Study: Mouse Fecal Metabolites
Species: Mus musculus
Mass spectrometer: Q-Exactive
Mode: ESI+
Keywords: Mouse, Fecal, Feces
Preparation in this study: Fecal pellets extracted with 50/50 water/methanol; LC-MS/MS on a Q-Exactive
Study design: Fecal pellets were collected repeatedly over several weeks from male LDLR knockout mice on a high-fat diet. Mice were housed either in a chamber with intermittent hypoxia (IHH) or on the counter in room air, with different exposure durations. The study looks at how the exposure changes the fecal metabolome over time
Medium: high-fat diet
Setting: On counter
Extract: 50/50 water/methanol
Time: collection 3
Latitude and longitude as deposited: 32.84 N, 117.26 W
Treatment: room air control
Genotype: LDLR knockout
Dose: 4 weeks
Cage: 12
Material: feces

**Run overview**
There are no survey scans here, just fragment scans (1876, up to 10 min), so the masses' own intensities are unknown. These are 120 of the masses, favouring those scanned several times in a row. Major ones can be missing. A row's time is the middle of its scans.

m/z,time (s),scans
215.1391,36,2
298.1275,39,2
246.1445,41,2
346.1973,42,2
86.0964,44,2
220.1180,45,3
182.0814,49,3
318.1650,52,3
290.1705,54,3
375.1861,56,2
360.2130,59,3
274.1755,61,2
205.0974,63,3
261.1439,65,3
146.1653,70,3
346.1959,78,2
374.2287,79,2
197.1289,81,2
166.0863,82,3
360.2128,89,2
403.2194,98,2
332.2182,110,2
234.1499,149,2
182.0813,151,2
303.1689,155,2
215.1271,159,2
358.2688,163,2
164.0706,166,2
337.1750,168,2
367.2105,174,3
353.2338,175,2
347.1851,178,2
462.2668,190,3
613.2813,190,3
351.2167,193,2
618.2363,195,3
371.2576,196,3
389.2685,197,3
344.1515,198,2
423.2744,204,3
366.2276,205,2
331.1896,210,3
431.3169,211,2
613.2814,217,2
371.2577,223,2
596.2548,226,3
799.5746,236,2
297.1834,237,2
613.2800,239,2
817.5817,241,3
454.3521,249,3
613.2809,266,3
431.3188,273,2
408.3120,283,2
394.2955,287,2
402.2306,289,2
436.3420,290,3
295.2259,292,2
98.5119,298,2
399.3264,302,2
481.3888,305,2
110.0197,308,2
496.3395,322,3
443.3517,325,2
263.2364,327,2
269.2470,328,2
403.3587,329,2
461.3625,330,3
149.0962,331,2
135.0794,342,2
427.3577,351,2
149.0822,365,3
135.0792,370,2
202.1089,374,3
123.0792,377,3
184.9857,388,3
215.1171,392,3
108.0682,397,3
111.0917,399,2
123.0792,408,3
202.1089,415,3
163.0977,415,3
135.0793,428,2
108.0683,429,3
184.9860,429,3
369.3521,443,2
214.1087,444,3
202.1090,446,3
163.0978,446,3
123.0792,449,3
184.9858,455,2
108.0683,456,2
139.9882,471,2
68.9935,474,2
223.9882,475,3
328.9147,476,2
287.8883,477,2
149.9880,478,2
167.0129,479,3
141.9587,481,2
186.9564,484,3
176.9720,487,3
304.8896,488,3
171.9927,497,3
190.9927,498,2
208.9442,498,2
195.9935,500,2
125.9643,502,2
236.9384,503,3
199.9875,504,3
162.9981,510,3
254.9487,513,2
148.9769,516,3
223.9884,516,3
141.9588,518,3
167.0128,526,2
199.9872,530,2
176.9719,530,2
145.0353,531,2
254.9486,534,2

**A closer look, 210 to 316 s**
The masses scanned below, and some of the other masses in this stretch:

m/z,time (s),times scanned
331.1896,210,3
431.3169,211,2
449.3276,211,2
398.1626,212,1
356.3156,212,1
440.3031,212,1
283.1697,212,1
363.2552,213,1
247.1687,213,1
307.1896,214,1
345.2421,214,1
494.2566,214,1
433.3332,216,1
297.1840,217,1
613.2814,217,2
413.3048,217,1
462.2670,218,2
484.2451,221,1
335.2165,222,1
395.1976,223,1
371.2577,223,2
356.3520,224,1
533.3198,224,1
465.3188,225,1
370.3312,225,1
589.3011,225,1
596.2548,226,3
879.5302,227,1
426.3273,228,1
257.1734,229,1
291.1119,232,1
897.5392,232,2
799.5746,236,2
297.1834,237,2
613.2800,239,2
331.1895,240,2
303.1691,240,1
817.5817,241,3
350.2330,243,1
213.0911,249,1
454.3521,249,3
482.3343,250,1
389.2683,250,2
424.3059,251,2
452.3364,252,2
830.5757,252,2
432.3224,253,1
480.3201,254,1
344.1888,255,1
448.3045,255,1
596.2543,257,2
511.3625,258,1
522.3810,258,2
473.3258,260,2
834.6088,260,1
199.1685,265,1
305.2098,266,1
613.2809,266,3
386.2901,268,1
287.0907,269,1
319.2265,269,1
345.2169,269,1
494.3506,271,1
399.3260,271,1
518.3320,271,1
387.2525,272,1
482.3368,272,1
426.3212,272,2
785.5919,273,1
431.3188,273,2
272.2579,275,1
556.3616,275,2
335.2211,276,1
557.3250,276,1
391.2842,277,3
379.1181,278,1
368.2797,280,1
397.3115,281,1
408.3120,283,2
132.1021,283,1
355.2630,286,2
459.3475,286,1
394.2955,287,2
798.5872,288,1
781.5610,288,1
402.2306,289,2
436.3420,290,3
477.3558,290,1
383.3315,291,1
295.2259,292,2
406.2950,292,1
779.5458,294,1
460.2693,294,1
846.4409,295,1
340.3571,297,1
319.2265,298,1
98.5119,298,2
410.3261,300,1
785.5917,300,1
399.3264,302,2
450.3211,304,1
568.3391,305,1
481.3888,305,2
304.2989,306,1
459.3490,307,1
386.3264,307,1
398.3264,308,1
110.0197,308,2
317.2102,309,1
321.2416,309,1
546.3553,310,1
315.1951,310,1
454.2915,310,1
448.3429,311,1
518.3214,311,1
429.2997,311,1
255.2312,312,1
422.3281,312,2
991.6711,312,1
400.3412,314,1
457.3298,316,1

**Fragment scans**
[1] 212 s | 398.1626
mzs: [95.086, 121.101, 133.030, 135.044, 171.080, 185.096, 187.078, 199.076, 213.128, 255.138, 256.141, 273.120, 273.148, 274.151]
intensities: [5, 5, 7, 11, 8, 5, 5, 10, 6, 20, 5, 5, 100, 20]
Ion formula C19H28NO6S+; adduct and structure open. Estimated probability 0.91.
Assigned peaks: 95.086 C7H11+; 121.101 C9H13+; 135.044 C8H7O2+; 171.080 C12H11O+; 185.096 C13H13O+; 187.078 C9H15O2S+; 199.076 C13H11O2+; 213.128 C15H17O+; 255.138 C17H19O2+; 273.148 C17H21O3+

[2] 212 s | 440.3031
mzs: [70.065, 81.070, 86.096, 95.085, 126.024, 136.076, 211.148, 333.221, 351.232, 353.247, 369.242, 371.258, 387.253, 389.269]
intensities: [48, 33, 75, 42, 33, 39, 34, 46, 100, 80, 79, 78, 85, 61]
Ion formula C24H42NO6+; adduct and structure open. Estimated probability 1.00. Class: Steroids and steroid derivatives.
Assigned peaks: 81.070 C6H9+; 95.085 C7H11+; 211.148 C16H19+; 351.232 C24H31O2+; 369.242 C24H33O3+; 387.253 C24H35O4+ (loss of 2 H2O + NH3)

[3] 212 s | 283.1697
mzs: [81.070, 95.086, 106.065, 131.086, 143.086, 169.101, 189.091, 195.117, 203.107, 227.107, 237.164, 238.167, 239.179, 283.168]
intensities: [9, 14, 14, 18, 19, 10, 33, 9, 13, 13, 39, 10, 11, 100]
Ion formula C19H23O2+; adduct and structure open. Estimated probability 0.90.
Assigned peaks: 81.070 C6H9+; 95.086 C7H11+; 131.086 C10H11+; 143.086 C11H11+; 169.101 C13H13+; 189.091 C12H13O2+ (loss of C7H10); 195.117 C15H15+ (loss of C4H8O2); 203.107 C13H15O2+ (loss of C6H8); 227.107 C15H15O2+ (loss of C4H8); 237.164 C18H21+ (loss of CH2O2); 239.179 C18H23+ (loss of CO2); 283.168 C19H23O2+ (precursor)

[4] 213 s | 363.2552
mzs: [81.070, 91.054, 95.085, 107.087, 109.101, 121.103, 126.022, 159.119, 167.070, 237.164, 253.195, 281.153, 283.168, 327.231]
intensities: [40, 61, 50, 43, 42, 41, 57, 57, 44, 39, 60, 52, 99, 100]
Ion formula C22H35O4+; adduct and structure open. Estimated probability 1.00. Class: Steroids and steroid derivatives.
Assigned peaks: 81.070 C6H9+; 91.054 C7H7+; 95.085 C7H11+; 107.087 C8H11+; 109.101 C8H13+; 167.070 C9H11O3+; 253.195 C19H25+; 283.168 C19H23O2+; 327.231 C22H31O2+ (loss of 2 H2O)

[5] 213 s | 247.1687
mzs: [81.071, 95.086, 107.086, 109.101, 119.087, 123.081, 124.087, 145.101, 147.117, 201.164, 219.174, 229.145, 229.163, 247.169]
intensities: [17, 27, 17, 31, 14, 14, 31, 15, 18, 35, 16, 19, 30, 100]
Ion formula C16H23O2+; adduct and structure open. Estimated probability 1.00.
Assigned peaks: 81.071 C6H9+; 95.086 C7H11+; 107.086 C8H11+; 109.101 C8H13+; 123.081 C8H11O+; 145.101 C11H13+; 147.117 C11H15+; 201.164 C15H21+ (loss of CH2O2); 219.174 C15H23O+ (loss of CO); 247.169 C16H23O2+ (precursor)

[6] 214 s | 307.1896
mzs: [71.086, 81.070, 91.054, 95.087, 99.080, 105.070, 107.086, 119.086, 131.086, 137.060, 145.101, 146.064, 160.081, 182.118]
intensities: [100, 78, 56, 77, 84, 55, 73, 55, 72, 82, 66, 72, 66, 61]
Ion formula C18H27O4+; adduct and structure open. Estimated probability 0.99.
Assigned peaks: 71.086 C5H11+; 81.070 C6H9+; 91.054 C7H7+; 95.087 C7H11+; 99.080 C6H11O+; 105.070 C8H9+; 107.086 C8H11+; 119.086 C9H11+; 131.086 C10H11+; 137.060 C8H9O2+; 145.101 C11H13+

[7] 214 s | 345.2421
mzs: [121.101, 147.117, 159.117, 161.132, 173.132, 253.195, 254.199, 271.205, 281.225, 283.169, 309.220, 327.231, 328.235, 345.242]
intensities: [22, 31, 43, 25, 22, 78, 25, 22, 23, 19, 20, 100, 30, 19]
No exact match. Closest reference: a known compound, CC1(C(=O)O)CCCC2(C)C1CCC13CC(CCC21)C1(CO)OC31 ([M+H-H2O]+ 317.2111), shifted by +28.0313 (+C2H4). 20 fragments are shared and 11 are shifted. Ion formula C22H33O3+. The link is tentative.
Assigned peaks: 121.101 C9H13+; 147.117 C11H15+; 159.117 C12H15+; 161.132 C12H17+; 173.132 C13H17+; 253.195 C19H25+ (loss of C3H8O3); 271.205 C19H27O+ (loss of C3H6O2); 281.225 C21H29+ (loss of CH2O2 + H2O); 309.220 C22H29O+ (loss of 2 H2O); 327.231 C22H31O2+ (loss of H2O); 345.242 C22H33O3+ (precursor)

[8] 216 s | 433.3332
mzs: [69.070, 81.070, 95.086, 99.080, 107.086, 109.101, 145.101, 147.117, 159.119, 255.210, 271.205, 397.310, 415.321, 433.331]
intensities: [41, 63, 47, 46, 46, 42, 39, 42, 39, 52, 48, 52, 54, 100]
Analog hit: 24-oxocholesterol (LMST01010133) | CC(C)C(=O)CCC(C)C1CCC2C3CC=C4CC(O)CCC4(C)C3CCC12C | [M+H]+ | delta +31.9898 | +O2. (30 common, 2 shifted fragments) Ion C27H45O4+, neutral C27H44O4. The scaffold is a hypothesis.
Assigned peaks: 69.070 C5H9+; 81.070 C6H9+; 95.086 C7H11+; 107.086 C8H11+; 109.101 C8H13+; 145.101 C11H13+; 147.117 C11H15+; 255.210 C19H27+; 271.205 C19H27O+; 397.310 C27H41O2+ (loss of 2 H2O); 415.321 C27H43O3+ (loss of H2O); 433.331 C27H45O4+ (precursor)

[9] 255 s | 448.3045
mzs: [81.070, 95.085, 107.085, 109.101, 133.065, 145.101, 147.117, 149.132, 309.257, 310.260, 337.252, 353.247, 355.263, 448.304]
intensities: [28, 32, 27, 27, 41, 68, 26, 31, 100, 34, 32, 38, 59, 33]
Ion formula C26H42NO5+; adduct and structure open. Estimated probability 0.99.
Assigned peaks: 81.070 C6H9+; 95.085 C7H11+; 107.085 C8H11+; 109.101 C8H13+; 133.065 C9H9O+; 145.101 C11H13+; 147.117 C11H15+; 149.132 C11H17+; 309.257 C23H33+; 337.252 C24H33O+; 353.247 C24H33O2+; 355.263 C24H35O2+ (loss of C2H7NO3); 448.304 C26H42NO5+ (precursor)

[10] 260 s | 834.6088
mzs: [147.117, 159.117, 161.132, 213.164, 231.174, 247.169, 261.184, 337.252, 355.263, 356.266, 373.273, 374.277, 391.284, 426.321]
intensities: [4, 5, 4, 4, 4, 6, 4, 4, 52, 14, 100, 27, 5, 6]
Ion formula C48H84NO10+; adduct and structure open. Estimated probability 0.95.
Assigned peaks: 147.117 C11H15+; 159.117 C12H15+; 247.169 C16H23O2+; 337.252 C24H33O+; 355.263 C24H35O2+; 373.273 C24H37O3+; 391.284 C24H39O4+; 426.321 C24H44NO5+

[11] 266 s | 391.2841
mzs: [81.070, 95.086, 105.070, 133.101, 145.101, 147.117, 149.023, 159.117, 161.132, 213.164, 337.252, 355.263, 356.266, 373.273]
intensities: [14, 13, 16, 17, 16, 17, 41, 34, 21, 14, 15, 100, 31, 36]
C24H39O4+; most likely C24H38O4 as [M+H]+. No structure assigned. Estimated probability 0.80. Class: Steroids and steroid derivatives.
Chance of each structure for C24H38O4 [M+H]+: CC(CCC(=O)O)C1CCC2C3CC(=O)C4CC(O)CCC4(C)C3CCC12C (0.09); 3beta,7beta-Dihydroxychol-5-en-24-oic Acid, CC(CCC(=O)O)C1CCC2C3C(O)C=C4CC(O)CCC4(C)C3CCC12C (0.05); something else (0.86)
Assigned peaks: 81.070 C6H9+; 95.086 C7H11+; 105.070 C8H9+; 133.101 C10H13+; 145.101 C11H13+; 147.117 C11H15+; 149.023 C8H5O3+; 159.117 C12H15+; 161.132 C12H17+; 213.164 C16H21+; 337.252 C24H33O+ (loss of 3 H2O); 355.263 C24H35O2+ (loss of 2 H2O); 373.273 C24H37O3+ (loss of H2O)

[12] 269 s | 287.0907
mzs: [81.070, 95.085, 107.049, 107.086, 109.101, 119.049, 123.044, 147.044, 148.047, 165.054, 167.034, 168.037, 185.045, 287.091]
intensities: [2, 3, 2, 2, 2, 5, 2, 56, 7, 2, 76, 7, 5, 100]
C16H14O5, seen as [M+H]+. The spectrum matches Sakuranetin, COc1cc(O)c2c(c1)OC(c1ccc(O)cc1)CC2=O (MSI level 2). Compound class: Phenylpropanoids and polyketides > Flavonoids.
Assigned peaks: 107.049 C7H7O+; 119.049 C8H7O+; 123.044 C7H7O2+; 147.044 C9H7O2+; 165.054 C9H9O3+; 167.034 C8H7O4+; 287.091 C16H15O5+ (precursor)

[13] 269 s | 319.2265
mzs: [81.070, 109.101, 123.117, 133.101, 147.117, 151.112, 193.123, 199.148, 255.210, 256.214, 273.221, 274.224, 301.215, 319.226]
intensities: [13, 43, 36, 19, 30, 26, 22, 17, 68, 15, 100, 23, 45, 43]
Ion formula C20H31O3+; adduct and structure open. Estimated probability 1.00. Class: Prenol lipids.
Assigned peaks: 81.070 C6H9+; 109.101 C8H13+; 123.117 C9H15+; 133.101 C10H13+; 147.117 C11H15+; 151.112 C10H15O+; 193.123 C12H17O2+; 199.148 C15H19+; 255.210 C19H27+ (loss of CH2O2 + H2O); 273.221 C19H29O+ (loss of CH2O2); 301.215 C20H29O2+ (loss of H2O); 319.226 C20H31O3+ (precursor)

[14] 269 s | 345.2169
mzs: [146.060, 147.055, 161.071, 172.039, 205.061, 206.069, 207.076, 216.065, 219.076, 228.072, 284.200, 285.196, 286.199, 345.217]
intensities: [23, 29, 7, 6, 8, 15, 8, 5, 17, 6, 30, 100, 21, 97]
C20H29N2O3+; most likely C20H28N2O3 as [M+H]+. No structure assigned. Estimated probability 0.85.
Assigned peaks: 146.060 C9H8NO+; 147.055 C8H7N2O+; 161.071 C9H9N2O+; 172.039 C10H6NO2+; 205.061 C10H9N2O3+; 206.069 C10H10N2O3+•; 207.076 C10H11N2O3+; 216.065 C12H10NO3+; 219.076 C11H11N2O3+; 284.200 C19H26NO+ (loss of CH3NO2); 285.196 C18H25N2O+ (loss of C2H4O2); 345.217 C20H29N2O3+ (precursor)

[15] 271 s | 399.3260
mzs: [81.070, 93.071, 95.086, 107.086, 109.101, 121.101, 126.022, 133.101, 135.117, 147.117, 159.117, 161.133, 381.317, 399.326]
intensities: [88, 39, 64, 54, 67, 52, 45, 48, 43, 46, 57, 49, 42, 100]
Tentative composition C27H43O2+. Estimated probability 0.80.
Assigned peaks: 81.070 C6H9+; 93.071 C7H9+; 95.086 C7H11+; 107.086 C8H11+; 109.101 C8H13+; 121.101 C9H13+; 133.101 C10H13+; 135.117 C10H15+; 147.117 C11H15+; 159.117 C12H15+; 161.133 C12H17+; 381.317 C27H41O+ (loss of H2O); 399.326 C27H43O2+ (precursor)

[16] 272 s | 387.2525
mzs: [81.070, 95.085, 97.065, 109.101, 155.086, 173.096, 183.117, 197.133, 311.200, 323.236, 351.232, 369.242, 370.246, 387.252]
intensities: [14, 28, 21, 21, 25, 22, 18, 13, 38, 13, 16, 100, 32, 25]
Ion formula C24H35O4+; adduct and structure open. Estimated probability 1.00. Class: Steroids and steroid derivatives.
Chance of each structure: 12alpha-hydroxy-3-oxochola-4,6-dien-24-oate, CC(CCC(=O)O)C1CCC2C3C=CC4=CC(=O)CCC4(C)C3CC(O)C12C as [M+H]+ (0.30); 7alpha,12alpha-dihydroxy-3-oxochol-4-en-24-oate, CC(CCC(=O)O)C1CCC2C3C(O)CC4=CC(=O)CCC4(C)C3CC(O)C12C as [M+H-H2O]+ (0.05); something else (0.65)
Assigned peaks: 81.070 C6H9+; 95.085 C7H11+; 97.065 C6H9O+; 109.101 C8H13+; 155.086 C12H11+; 173.096 C12H13O+; 183.117 C14H15+; 197.133 C15H17+; 311.200 C21H27O2+ (loss of C3H8O2); 323.236 C23H31O+ (loss of CH2O2 + H2O); 351.232 C24H31O2+ (loss of 2 H2O); 369.242 C24H33O3+ (loss of H2O); 387.252 C24H35O4+ (precursor)

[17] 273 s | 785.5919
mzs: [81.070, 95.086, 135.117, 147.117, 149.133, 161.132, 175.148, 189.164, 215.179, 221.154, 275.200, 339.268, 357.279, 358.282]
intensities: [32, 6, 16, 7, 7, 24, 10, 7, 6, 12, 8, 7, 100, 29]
Ion formula C48H81O8+; adduct and structure open. Estimated probability 1.00. Class: Steroids and steroid derivatives.
Assigned peaks: 81.070 C6H9+; 95.086 C7H11+; 135.117 C10H15+; 147.117 C11H15+; 149.133 C11H17+; 161.132 C12H17+; 175.148 C13H19+; 189.164 C14H21+; 215.179 C16H23+; 221.154 C14H21O2+; 275.200 C18H27O2+; 339.268 C24H35O+; 357.279 C24H37O2+

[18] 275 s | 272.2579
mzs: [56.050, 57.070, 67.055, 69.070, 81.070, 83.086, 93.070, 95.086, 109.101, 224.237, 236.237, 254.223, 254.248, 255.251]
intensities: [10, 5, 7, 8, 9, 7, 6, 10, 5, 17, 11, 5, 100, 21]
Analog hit: SPB 17:1;O2 | [M+H]+ | delta -14.0157 | -CH2. (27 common, 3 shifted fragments) So [M+H]+ of C16H33NO2. Likely change: one CH2 fewer (demethylated form or lower homolog). Treat the relationship as a lead only.
Assigned peaks: 56.050 C3H6N+; 57.070 C4H9+; 67.055 C5H7+; 69.070 C5H9+; 81.070 C6H9+; 83.086 C6H11+; 93.070 C7H9+; 95.086 C7H11+; 109.101 C8H13+; 224.237 C15H30N+ (loss of CH4O2); 236.237 C16H30N+ (loss of 2 H2O); 254.248 C16H32NO+ (loss of H2O)

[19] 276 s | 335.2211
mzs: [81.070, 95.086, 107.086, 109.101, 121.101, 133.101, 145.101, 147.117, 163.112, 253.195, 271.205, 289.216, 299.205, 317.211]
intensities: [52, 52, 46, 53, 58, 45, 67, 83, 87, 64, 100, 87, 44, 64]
C20H31O4+; most likely C20H30O4 as [M+H]+. No structure assigned. Estimated probability 0.95.
Chance of each structure for C20H30O4 [M+H]+: C=CC1(C)CC(O)C2(CCC3C(C)(C(=O)O)CCCC3(C)C2=O)C1 (0.13); CC1(C(=O)O)CCCC2(C)C3CCC4CC3(CCC12)CC4C(=O)O (0.06); CC(C)C1=CC23CCC4C(C)(C(=O)O)CCCC4(C)C2CC1OO3 (0.05); CC1C(=O)C23CCC4C(C)(C(=O)O)CCCC4(C)C2(O)CCC1C3 (0.04); Agathic acid, C=C1CCC2C(C)(C(=O)O)CCCC2(C)C1CCC(C)=CC(=O)O (0.03); something else (0.69)
Assigned peaks: 81.070 C6H9+; 95.086 C7H11+; 107.086 C8H11+; 109.101 C8H13+; 121.101 C9H13+; 133.101 C10H13+; 145.101 C11H13+; 147.117 C11H15+; 163.112 C11H15O+; 253.195 C19H25+; 271.205 C19H27O+ (loss of CH2O2 + H2O); 289.216 C19H29O2+ (loss of CH2O2); 317.211 C20H29O3+ (loss of H2O)

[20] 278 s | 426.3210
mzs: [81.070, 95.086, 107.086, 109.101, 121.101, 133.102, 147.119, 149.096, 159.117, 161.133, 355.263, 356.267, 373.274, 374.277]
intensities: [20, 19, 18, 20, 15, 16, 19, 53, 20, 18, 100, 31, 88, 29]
Tentative: cholic acid (C24H40O5, [M+NH4]+), CC(CCC(=O)O)C1CCC2C3C(O)CC4CC(O)CCC4(C)C3CC(O)C12C, or a close isomer. Compound class: Lipids and lipid-like molecules > Steroids and steroid derivatives.
Assigned peaks: 81.070 C6H9+; 95.086 C7H11+; 107.086 C8H11+; 121.101 C9H13+; 133.102 C10H13+; 159.117 C12H15+; 161.133 C12H17+; 355.263 C24H35O2+; 373.274 C24H37O3+ (loss of 2 H2O + NH3)

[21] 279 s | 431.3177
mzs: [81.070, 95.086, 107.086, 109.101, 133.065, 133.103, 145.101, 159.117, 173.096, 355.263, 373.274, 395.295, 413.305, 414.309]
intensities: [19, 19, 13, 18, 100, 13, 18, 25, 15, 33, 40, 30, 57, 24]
Ion formula C27H43O4+; adduct and structure open. Estimated probability 0.99.
Assigned peaks: 81.070 C6H9+; 95.086 C7H11+; 107.086 C8H11+; 109.101 C8H13+; 133.065 C9H9O+; 145.101 C11H13+; 159.117 C12H15+; 173.096 C12H13O+; 355.263 C24H35O2+ (loss of C3H8O2); 373.274 C24H37O3+ (loss of C3H6O); 395.295 C27H39O2+ (loss of 2 H2O); 413.305 C27H41O3+ (loss of H2O)

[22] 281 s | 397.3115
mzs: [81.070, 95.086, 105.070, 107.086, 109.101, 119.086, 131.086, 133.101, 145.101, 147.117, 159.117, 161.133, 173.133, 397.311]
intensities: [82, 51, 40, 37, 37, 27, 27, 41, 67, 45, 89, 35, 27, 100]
Ion formula C27H41O2+; adduct and structure open. Estimated probability 1.00. Class: Steroids and steroid derivatives.
Assigned peaks: 81.070 C6H9+; 95.086 C7H11+; 105.070 C8H9+; 107.086 C8H11+; 109.101 C8H13+; 119.086 C9H11+; 131.086 C10H11+; 133.101 C10H13+; 145.101 C11H13+; 147.117 C11H15+; 159.117 C12H15+; 161.133 C12H17+; 173.133 C13H17+; 397.311 C27H41O2+ (precursor)

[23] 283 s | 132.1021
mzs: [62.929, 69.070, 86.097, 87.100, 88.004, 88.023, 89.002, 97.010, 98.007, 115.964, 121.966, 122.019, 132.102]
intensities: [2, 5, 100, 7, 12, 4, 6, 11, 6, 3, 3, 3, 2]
C6H14NO2+; most likely C6H13NO2 as [M+H]+. No structure assigned. Estimated probability 0.99. Class: Carboxylic acids and derivatives.
Chance of each structure for C6H13NO2 [M+H]+: Leucine, CC(C)CC(N)C(=O)O (0.13); Isoleucine, CCC(C)C(N)C(=O)O (0.06); Norleucine, CCCCC(N)C(=O)O (0.04); something else (0.77)
Assigned peaks: 69.070 C5H9+ (loss of CH5NO2); 86.097 C5H12N+ (loss of CH2O2); 132.102 C6H14NO2+ (precursor)

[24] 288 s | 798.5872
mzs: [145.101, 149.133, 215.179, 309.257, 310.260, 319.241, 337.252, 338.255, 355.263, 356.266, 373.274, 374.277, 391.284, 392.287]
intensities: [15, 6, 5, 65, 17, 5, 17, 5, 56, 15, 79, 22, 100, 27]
Ion formula C48H80NO8+; adduct and structure open. This ion alone may not settle the call. Estimated probability 0.95.
Assigned peaks: 145.101 C11H13+; 149.133 C11H17+; 215.179 C16H23+; 309.257 C23H33+; 319.241 C24H31+; 337.252 C24H33O+; 355.263 C24H35O2+; 373.274 C24H37O3+; 391.284 C24H39O4+

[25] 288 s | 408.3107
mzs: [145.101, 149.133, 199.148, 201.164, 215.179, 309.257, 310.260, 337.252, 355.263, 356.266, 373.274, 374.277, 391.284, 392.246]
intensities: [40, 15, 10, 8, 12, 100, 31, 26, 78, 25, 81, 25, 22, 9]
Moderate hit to 12-Ketolithocholic acid, CC(CCC(=O)O)C1CCC2C3CCC4CC(O)CCC4(C)C3CC(=O)C12C; C24H38O4 as [M+NH4]+. The formula is firmer than the structure. (Steroids and steroid derivatives).
Assigned peaks: 145.101 C11H13+; 149.133 C11H17+; 199.148 C15H19+; 201.164 C15H21+; 215.179 C16H23+; 309.257 C23H33+; 337.252 C24H33O+; 355.263 C24H35O2+ (loss of 2 H2O + NH3); 373.274 C24H37O3+ (loss of H2O + NH3); 391.284 C24H39O4+ (loss of NH3)

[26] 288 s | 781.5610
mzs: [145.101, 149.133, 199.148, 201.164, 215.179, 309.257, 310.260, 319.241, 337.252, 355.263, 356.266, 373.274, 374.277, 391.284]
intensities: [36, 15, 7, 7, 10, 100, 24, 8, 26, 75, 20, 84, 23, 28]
Ion formula C48H77O8+; adduct and structure open. Estimated probability 1.00. Class: Steroids and steroid derivatives.
Assigned peaks: 145.101 C11H13+; 149.133 C11H17+; 199.148 C15H19+; 201.164 C15H21+; 215.179 C16H23+; 309.257 C23H33+; 319.241 C24H31+; 337.252 C24H33O+; 355.263 C24H35O2+; 373.274 C24H37O3+; 391.284 C24H39O4+

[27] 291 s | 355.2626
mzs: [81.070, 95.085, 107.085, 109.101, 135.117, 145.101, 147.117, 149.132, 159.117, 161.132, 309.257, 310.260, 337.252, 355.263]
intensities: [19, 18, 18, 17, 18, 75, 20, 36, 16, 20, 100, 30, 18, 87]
Comes out with scan 25, and together they fit one molecule, C24H38O4, as [M+NH4]+ there and [M+H-2H2O]+ here. So this ion is probably C24H35O2+.
Assigned peaks: 81.070 C6H9+; 95.085 C7H11+; 107.085 C8H11+; 109.101 C8H13+; 135.117 C10H15+; 145.101 C11H13+; 147.117 C11H15+; 149.132 C11H17+; 159.117 C12H15+; 161.132 C12H17+; 309.257 C23H33+ (loss of CH2O2); 337.252 C24H33O+ (loss of H2O); 355.263 C24H35O2+ (precursor)

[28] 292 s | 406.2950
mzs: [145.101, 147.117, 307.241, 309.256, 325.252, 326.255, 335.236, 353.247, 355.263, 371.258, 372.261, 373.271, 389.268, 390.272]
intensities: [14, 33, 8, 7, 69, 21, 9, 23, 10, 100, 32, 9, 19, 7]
C24H40NO4+; most likely C24H36O4 as [M+NH4]+. No structure assigned. Estimated probability 0.98. Class: Steroids and steroid derivatives.
Chance of each structure for C24H36O4 [M+NH4]+: 3,12-Diketocholanic acid, CC(CCC(=O)O)C1CCC2C3CCC4CC(=O)CCC4(C)C3CC(=O)C12C (0.45); 3,7-Diketocholanic acid, CC(CCC(=O)O)C1CCC2C3C(=O)CC4CC(=O)CCC4(C)C3CCC12C (0.07); something else (0.48)
Assigned peaks: 145.101 C11H13+; 147.117 C11H15+; 307.241 C23H31+; 309.256 C23H33+; 325.252 C23H33O+; 335.236 C24H31O+; 353.247 C24H33O2+ (loss of 2 H2O + NH3); 371.258 C24H35O3+ (loss of H2O + NH3); 389.268 C24H37O4+ (loss of NH3)

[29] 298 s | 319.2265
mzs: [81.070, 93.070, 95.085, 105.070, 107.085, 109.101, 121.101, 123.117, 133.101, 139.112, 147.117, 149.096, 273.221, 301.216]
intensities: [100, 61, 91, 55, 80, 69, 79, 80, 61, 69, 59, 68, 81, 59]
Ion formula C20H31O3+; adduct and structure open. Estimated probability 1.00.
Chance of each structure: C=C1CCC2C(C)(C(=O)O)CCCC2(C)C1CCC(=CCO)CO as [M+H-H2O]+ (0.10); Steviol, C=C1CC23CCC4C(C)(C(=O)O)CCCC4(C)C2CCC1(O)C3 as [M+H]+ (0.05); CC1(C2CO2)C=C2CCC3C(C)(C(=O)O)CCCC3(C)C2CC1 as [M+H]+ (0.03); Isosteviol, CC12CCC3C(CCC4C(C)(C(=O)O)CCCC34C)(CC1=O)C2 as [M+H]+ (0.03); something else (0.79)
Assigned peaks: 81.070 C6H9+; 93.070 C7H9+; 95.085 C7H11+; 105.070 C8H9+; 107.085 C8H11+; 109.101 C8H13+; 121.101 C9H13+; 123.117 C9H15+; 133.101 C10H13+; 139.112 C9H15O+; 147.117 C11H15+; 149.096 C10H13O+; 273.221 C19H29O+ (loss of CH2O2); 301.216 C20H29O2+ (loss of H2O)

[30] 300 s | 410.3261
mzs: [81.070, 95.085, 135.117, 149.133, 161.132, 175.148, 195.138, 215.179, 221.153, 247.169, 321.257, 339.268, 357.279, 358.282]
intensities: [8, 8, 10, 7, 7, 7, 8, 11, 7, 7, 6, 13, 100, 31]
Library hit: Deoxycholic acid; C24H40O4; [M+NH4]+; C12CCC3C(CC(O)C4(C)C(C(C)CCC(=O)O)CCC34)C1(C)CCC(O)C2. The spectrum does not separate it from ChenoDeoxyCholic acid (CC(CCC(=O)O)C1CCC2C3C(O)CC4CC(O)CCC4(C)C3CCC12C). Compound class: Lipids and lipid-like molecules / Steroids and steroid derivatives.
Assigned peaks: 81.070 C6H9+; 95.085 C7H11+; 135.117 C10H15+; 149.133 C11H17+; 161.132 C12H17+; 175.148 C13H19+; 195.138 C12H19O2+; 215.179 C16H23+; 221.153 C14H21O2+; 321.257 C24H33+; 339.268 C24H35O+; 357.279 C24H37O2+ (loss of 2 H2O + NH3)

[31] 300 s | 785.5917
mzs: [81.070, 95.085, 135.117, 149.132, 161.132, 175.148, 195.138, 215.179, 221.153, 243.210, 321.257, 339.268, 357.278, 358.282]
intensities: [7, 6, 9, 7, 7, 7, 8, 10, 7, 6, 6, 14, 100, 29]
Comes out with scan 30, and together they fit one molecule, C24H40O4, as [M+NH4]+ there and [2M+H]+ here. So this ion is probably C48H81O8+.
Chance of each structure for C24H40O4 [2M+H]+: ChenoDeoxyCholic acid, CC(CCC(=O)O)C1CCC2C3C(O)CC4CC(O)CCC4(C)C3CCC12C (0.25); Deoxycholic acid, CC(CCC(=O)O)C1CCC2C3CCC4CC(O)CCC4(C)C3CC(O)C12C (0.17); Hyodeoxycholic acid, CC(CCC(=O)O)C1CCC2C3CC(O)C4CC(O)CCC4(C)C3CCC12C (0.13); 1beta,3alpha-Dihydroxy-5beta-cholan-24-oic Acid, CC(CCC(=O)O)C1CCC2C3CCC4CC(O)CC(O)C4(C)C3CCC12C (0.08); CC(CCC(=O)O)C1CCC2C3CCC4CC(O)CCC4(C)C3C(O)CC12C (0.08); something else (0.29)
Assigned peaks: 81.070 C6H9+; 95.085 C7H11+; 135.117 C10H15+; 149.132 C11H17+; 161.132 C12H17+; 175.148 C13H19+; 195.138 C12H19O2+; 215.179 C16H23+; 221.153 C14H21O2+; 243.210 C18H27+; 321.257 C24H33+; 339.268 C24H35O+; 357.278 C24H37O2+

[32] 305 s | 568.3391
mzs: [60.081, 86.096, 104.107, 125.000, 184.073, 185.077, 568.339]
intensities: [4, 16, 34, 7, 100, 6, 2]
Fragments are those of a lysophosphatidylcholine. Mass fits LPC 22:6, C30H50NO7P, as [M+H]+. The chain is known only by its carbons and double bonds.
Assigned peaks: 86.096 C5H12N+; 104.107 C5H14NO+; 125.000 C2H6O4P+; 184.073 C5H15NO4P+; 568.339 C30H51NO7P+ (precursor)

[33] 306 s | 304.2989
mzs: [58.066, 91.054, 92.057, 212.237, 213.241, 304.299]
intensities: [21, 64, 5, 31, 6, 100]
Benzododecinium, CCCCCCCCCCCC[N+](C)(C)Cc1ccccc1 or a close isomer (C21H38N, [M]+). Estimated probability 0.97. Class: Benzene and substituted derivatives.
Assigned peaks: 58.066 C3H8N+; 91.054 C7H7+; 212.237 C14H30N+ (loss of C7H8); 304.299 C21H38N+ (precursor)

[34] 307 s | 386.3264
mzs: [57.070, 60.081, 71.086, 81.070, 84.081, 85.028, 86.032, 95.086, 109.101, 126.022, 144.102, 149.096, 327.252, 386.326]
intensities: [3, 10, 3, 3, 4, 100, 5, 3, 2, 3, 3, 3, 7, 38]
Level 3: CAR 15:0 | C22H43NO4 | [M+H]+. The spectrum gives chain length, not branching or attachment site.
Assigned peaks: 60.081 C3H10N+; 84.081 C5H10N+; 85.028 C4H5O2+; 327.252 C19H35O4+ (loss of C3H9N); 386.326 C22H44NO4+ (precursor)

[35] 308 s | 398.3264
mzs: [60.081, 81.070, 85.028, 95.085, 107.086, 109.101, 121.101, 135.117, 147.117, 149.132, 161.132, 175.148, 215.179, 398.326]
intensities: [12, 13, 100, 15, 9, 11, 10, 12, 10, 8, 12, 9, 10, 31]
[M+H]+ of CAR 16:1, C23H43NO4 (rule-based lipid annotation). Double-bond position and branching are not determined.
Assigned peaks: 60.081 C3H10N+; 81.070 C6H9+; 85.028 C4H5O2+; 95.085 C7H11+; 107.086 C8H11+; 109.101 C8H13+; 121.101 C9H13+; 135.117 C10H15+; 147.117 C11H15+; 149.132 C11H17+; 161.132 C12H17+; 175.148 C13H19+; 215.179 C16H23+; 398.326 C23H44NO4+ (precursor)

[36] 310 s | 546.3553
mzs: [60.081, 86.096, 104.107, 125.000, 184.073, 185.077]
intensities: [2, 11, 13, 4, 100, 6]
Fragments are those of a lysophosphatidylcholine. Mass fits LPC 20:3, C28H52NO7P, as [M+H]+.
Assigned peaks: 86.096 C5H12N+; 104.107 C5H14NO+; 125.000 C2H6O4P+; 184.073 C5H15NO4P+

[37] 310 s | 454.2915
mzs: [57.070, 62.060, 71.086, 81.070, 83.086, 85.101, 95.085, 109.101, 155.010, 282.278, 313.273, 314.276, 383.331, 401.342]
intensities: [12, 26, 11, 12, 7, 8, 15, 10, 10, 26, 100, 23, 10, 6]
Level 3: LPE 16:0 | C21H44NO7P | [M+H]+. The spectrum gives chain length, not branching or attachment site.
Assigned peaks: 57.070 C4H9+; 62.060 C2H8NO+; 71.086 C5H11+; 81.070 C6H9+; 83.086 C6H11+; 85.101 C6H13+; 95.085 C7H11+; 109.101 C8H13+; 155.010 C3H8O5P+; 282.278 C18H36NO+; 313.273 C19H37O3+

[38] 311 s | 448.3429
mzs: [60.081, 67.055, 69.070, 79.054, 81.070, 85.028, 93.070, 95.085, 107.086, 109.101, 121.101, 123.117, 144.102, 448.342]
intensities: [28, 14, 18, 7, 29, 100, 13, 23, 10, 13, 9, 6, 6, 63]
[M+H]+ of CAR 20:4, C27H45NO4; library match, given at the level the spectrum supports. Double-bond position and branching are not determined.
Assigned peaks: 60.081 C3H10N+; 67.055 C5H7+; 69.070 C5H9+; 79.054 C6H7+; 81.070 C6H9+; 85.028 C4H5O2+; 93.070 C7H9+; 95.085 C7H11+; 107.086 C8H11+; 109.101 C8H13+; 121.101 C9H13+; 123.117 C9H15+; 144.102 C7H14NO2+; 448.342 C27H46NO4+ (precursor)

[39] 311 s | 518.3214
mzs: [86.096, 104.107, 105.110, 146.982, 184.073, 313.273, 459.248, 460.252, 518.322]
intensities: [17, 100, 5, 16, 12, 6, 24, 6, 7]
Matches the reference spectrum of LPC 16:0: C24H50NO7P, ion [M+Na]+. The spectrum gives chain length, not branching or attachment site.
Assigned peaks: 86.096 C5H12N+; 104.107 C5H14NO+; 146.982 C2H5NaO4P+; 313.273 C19H37O3+; 459.248 C21H41NaO7P+ (loss of C3H9N); 518.322 C24H50NNaO7P+ (precursor)

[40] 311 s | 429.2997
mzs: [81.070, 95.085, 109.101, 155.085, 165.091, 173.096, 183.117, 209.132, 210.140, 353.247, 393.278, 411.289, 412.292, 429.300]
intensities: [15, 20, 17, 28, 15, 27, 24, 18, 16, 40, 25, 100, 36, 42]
Ion formula C27H41O4+; adduct and structure open. Estimated probability 1.00. Class: Steroids and steroid derivatives.
Assigned peaks: 81.070 C6H9+; 95.085 C7H11+; 109.101 C8H13+; 155.085 C12H11+; 165.091 C10H13O2+; 173.096 C12H13O+; 183.117 C14H15+; 209.132 C16H17+; 210.140 C16H18+•; 353.247 C24H33O2+ (loss of C3H8O2); 393.278 C27H37O2+ (loss of 2 H2O); 411.289 C27H39O3+ (loss of H2O); 429.300 C27H41O4+ (precursor)

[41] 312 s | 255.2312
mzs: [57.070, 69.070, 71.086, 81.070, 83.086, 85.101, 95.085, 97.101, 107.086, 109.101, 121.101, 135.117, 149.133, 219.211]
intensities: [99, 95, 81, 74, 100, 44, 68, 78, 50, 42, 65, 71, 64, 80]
Ion formula C16H31O2+; adduct and structure open. Estimated probability 1.00. Class: Fatty Acyls.
Assigned peaks: 57.070 C4H9+; 69.070 C5H9+; 71.086 C5H11+; 81.070 C6H9+; 83.086 C6H11+; 85.101 C6H13+; 95.085 C7H11+; 97.101 C7H13+; 107.086 C8H11+; 109.101 C8H13+; 121.101 C9H13+; 135.117 C10H15+; 219.211 C16H27+ (loss of 2 H2O)

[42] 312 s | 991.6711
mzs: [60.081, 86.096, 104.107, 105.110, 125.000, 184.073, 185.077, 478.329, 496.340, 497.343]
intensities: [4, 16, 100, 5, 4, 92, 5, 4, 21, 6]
Comes out with scan 39, and together they fit one molecule, C24H50NO7P, as [M+Na]+ there and [2M+H]+ here. The ion is then C48H101N2O14P2+.
Assigned peaks: 60.081 C3H10N+; 86.096 C5H12N+; 104.107 C5H14NO+; 125.000 C2H6O4P+; 184.073 C5H15NO4P+

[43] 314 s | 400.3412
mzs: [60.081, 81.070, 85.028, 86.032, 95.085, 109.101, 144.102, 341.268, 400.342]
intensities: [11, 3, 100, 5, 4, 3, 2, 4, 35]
Ion formula C23H46NO4+; adduct and structure open. Estimated probability 1.00. Class: Fatty Acyls.
Assigned peaks: 60.081 C3H10N+; 85.028 C4H5O2+; 341.268 C20H37O4+ (loss of C3H9N); 400.342 C23H46NO4+ (precursor)

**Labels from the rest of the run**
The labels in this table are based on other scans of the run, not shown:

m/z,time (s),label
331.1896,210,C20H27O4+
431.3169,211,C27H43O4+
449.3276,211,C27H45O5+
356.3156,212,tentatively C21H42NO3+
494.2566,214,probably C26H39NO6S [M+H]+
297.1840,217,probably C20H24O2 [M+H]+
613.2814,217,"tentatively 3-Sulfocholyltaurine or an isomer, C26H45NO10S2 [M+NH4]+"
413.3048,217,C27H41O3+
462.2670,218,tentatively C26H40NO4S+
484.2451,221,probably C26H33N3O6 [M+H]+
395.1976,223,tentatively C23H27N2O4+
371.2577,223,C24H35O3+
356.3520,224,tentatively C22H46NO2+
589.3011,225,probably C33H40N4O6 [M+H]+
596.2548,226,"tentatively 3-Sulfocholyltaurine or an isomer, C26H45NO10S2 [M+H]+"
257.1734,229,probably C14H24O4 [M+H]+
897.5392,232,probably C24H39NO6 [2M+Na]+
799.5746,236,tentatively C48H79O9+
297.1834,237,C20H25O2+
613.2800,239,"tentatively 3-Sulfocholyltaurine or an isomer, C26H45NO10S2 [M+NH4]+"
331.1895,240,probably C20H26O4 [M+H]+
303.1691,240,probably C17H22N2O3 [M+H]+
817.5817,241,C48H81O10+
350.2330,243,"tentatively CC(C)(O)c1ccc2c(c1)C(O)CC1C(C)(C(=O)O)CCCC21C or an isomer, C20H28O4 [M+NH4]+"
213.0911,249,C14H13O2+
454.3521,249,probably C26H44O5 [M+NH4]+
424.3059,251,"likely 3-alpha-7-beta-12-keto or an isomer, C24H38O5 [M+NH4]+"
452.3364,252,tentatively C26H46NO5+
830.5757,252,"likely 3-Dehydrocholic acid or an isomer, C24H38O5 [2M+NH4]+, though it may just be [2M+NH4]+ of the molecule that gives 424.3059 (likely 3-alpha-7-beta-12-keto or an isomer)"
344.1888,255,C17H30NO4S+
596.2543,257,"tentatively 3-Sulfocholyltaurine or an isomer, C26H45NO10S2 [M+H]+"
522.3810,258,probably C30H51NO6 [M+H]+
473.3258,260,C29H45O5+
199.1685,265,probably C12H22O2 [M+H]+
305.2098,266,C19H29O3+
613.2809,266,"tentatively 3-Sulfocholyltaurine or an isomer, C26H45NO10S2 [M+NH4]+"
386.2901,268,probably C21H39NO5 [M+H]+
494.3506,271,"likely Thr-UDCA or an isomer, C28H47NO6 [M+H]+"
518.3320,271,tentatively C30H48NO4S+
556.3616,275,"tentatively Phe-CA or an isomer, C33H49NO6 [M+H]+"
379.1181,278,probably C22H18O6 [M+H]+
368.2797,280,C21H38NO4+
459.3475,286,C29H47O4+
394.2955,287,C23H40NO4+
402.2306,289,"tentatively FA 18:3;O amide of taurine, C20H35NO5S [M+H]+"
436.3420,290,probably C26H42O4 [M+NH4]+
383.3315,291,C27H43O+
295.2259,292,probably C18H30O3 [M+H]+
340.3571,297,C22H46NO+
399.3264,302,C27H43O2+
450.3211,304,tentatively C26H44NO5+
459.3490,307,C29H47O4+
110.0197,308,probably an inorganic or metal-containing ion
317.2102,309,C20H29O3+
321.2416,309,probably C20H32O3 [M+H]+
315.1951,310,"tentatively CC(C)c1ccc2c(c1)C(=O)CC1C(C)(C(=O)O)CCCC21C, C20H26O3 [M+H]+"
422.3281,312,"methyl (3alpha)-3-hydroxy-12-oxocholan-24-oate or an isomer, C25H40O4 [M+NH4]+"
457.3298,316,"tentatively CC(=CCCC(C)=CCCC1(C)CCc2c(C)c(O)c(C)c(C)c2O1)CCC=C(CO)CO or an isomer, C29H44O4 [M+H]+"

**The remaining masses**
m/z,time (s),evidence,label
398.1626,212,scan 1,C19H28NO6S+
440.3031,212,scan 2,C24H42NO6+
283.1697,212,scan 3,C19H23O2+
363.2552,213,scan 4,C22H35O4+
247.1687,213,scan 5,C16H23O2+
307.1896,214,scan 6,C18H27O4+
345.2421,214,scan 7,C22H33O3+
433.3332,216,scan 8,probably C27H44O4 [M+H]+
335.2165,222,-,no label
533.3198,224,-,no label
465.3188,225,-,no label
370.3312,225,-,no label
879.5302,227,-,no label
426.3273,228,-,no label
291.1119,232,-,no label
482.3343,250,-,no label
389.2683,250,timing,probably [M+H-H2O]+ of the molecule that gives 424.3059 (likely 3-alpha-7-beta-12-keto or an isomer)
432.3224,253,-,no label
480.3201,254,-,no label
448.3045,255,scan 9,C26H42NO5+
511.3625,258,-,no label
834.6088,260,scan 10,C48H84NO10+
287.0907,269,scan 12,"putatively Sakuranetin, C16H14O5 [M+H]+"
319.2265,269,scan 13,C20H31O3+
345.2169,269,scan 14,probably C20H28N2O3 [M+H]+
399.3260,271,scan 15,tentatively C27H43O2+
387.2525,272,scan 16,C24H35O4+
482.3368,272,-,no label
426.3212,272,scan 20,"tentatively cholic acid or an isomer, C24H40O5 [M+NH4]+"
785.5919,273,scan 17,C48H81O8+
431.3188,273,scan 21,C27H43O4+
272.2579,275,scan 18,probably C16H33NO2 [M+H]+
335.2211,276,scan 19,probably C20H30O4 [M+H]+
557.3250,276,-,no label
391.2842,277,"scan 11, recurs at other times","probably C24H38O4 [M+H]+ (perhaps background, or a peak's tail)"
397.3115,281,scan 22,C27H41O2+
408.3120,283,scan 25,"tentatively 12-Ketolithocholic acid or an isomer, C24H38O4 [M+NH4]+"
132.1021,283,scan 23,probably C6H13NO2 [M+H]+
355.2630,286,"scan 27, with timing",probably [M+H-2H2O]+ of the molecule that gives 408.3120 (tentatively 12-Ketolithocholic acid or an isomer)
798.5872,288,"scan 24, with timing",probably [2M+NH4]+ of the molecule that gives 408.3120 (tentatively 12-Ketolithocholic acid or an isomer)
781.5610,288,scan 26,C48H77O8+
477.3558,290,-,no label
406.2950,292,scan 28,probably C24H36O4 [M+NH4]+
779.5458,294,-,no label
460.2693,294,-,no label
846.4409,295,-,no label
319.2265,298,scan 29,C20H31O3+
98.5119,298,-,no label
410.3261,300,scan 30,"putatively Deoxycholic acid or an isomer, C24H40O4 [M+NH4]+"
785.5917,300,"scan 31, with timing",probably [2M+H]+ of the molecule that gives 410.3261 (putatively Deoxycholic acid or an isomer)
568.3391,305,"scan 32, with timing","LPC 22:6, C30H50NO7P [M+H]+, though it may just be [M+Na]+ of the molecule that gives 546.3553 (LPC 20:3)"
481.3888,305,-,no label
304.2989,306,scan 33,"Benzododecinium or an isomer, C21H38N [M]+, usually a lab contaminant"
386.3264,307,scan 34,"CAR 15:0, C22H43NO4 [M+H]+"
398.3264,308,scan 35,"CAR 16:1, C23H43NO4 [M+H]+"
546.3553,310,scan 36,"LPC 20:3, C28H52NO7P [M+H]+"
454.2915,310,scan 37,"LPE 16:0, C21H44NO7P [M+H]+"
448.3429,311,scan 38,"putatively CAR 20:4, C27H45NO4 [M+H]+"
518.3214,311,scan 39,"putatively LPC 16:0, C24H50NO7P [M+Na]+"
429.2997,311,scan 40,C27H41O4+
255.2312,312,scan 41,C16H31O2+
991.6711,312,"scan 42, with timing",probably [2M+H]+ of the molecule that gives 518.3214 (putatively LPC 16:0)
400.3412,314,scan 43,C23H46NO4+

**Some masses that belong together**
- At 251 s, 2 masses probably come from one molecule, likely 3-alpha-7-beta-12-keto or an isomer (C24H38O5): 424.3059 [M+NH4]+ and 389.2683 [M+H-H2O]+.
- At 283 s, 3 masses probably come from one molecule, tentatively 12-Ketolithocholic acid or an isomer (C24H38O4): 408.3120 [M+NH4]+, 355.2630 [M+H-2H2O]+ and 798.5872 [2M+NH4]+.
- At 300 s, 2 masses probably come from one molecule, putatively Deoxycholic acid or an isomer (C24H40O4): 410.3261 [M+NH4]+ and 785.5917 [2M+H]+.
- At 311 s, 2 masses probably come from one molecule, putatively LPC 16:0 (C24H50NO7P): 518.3214 [M+Na]+ and 991.6711 [2M+H]+.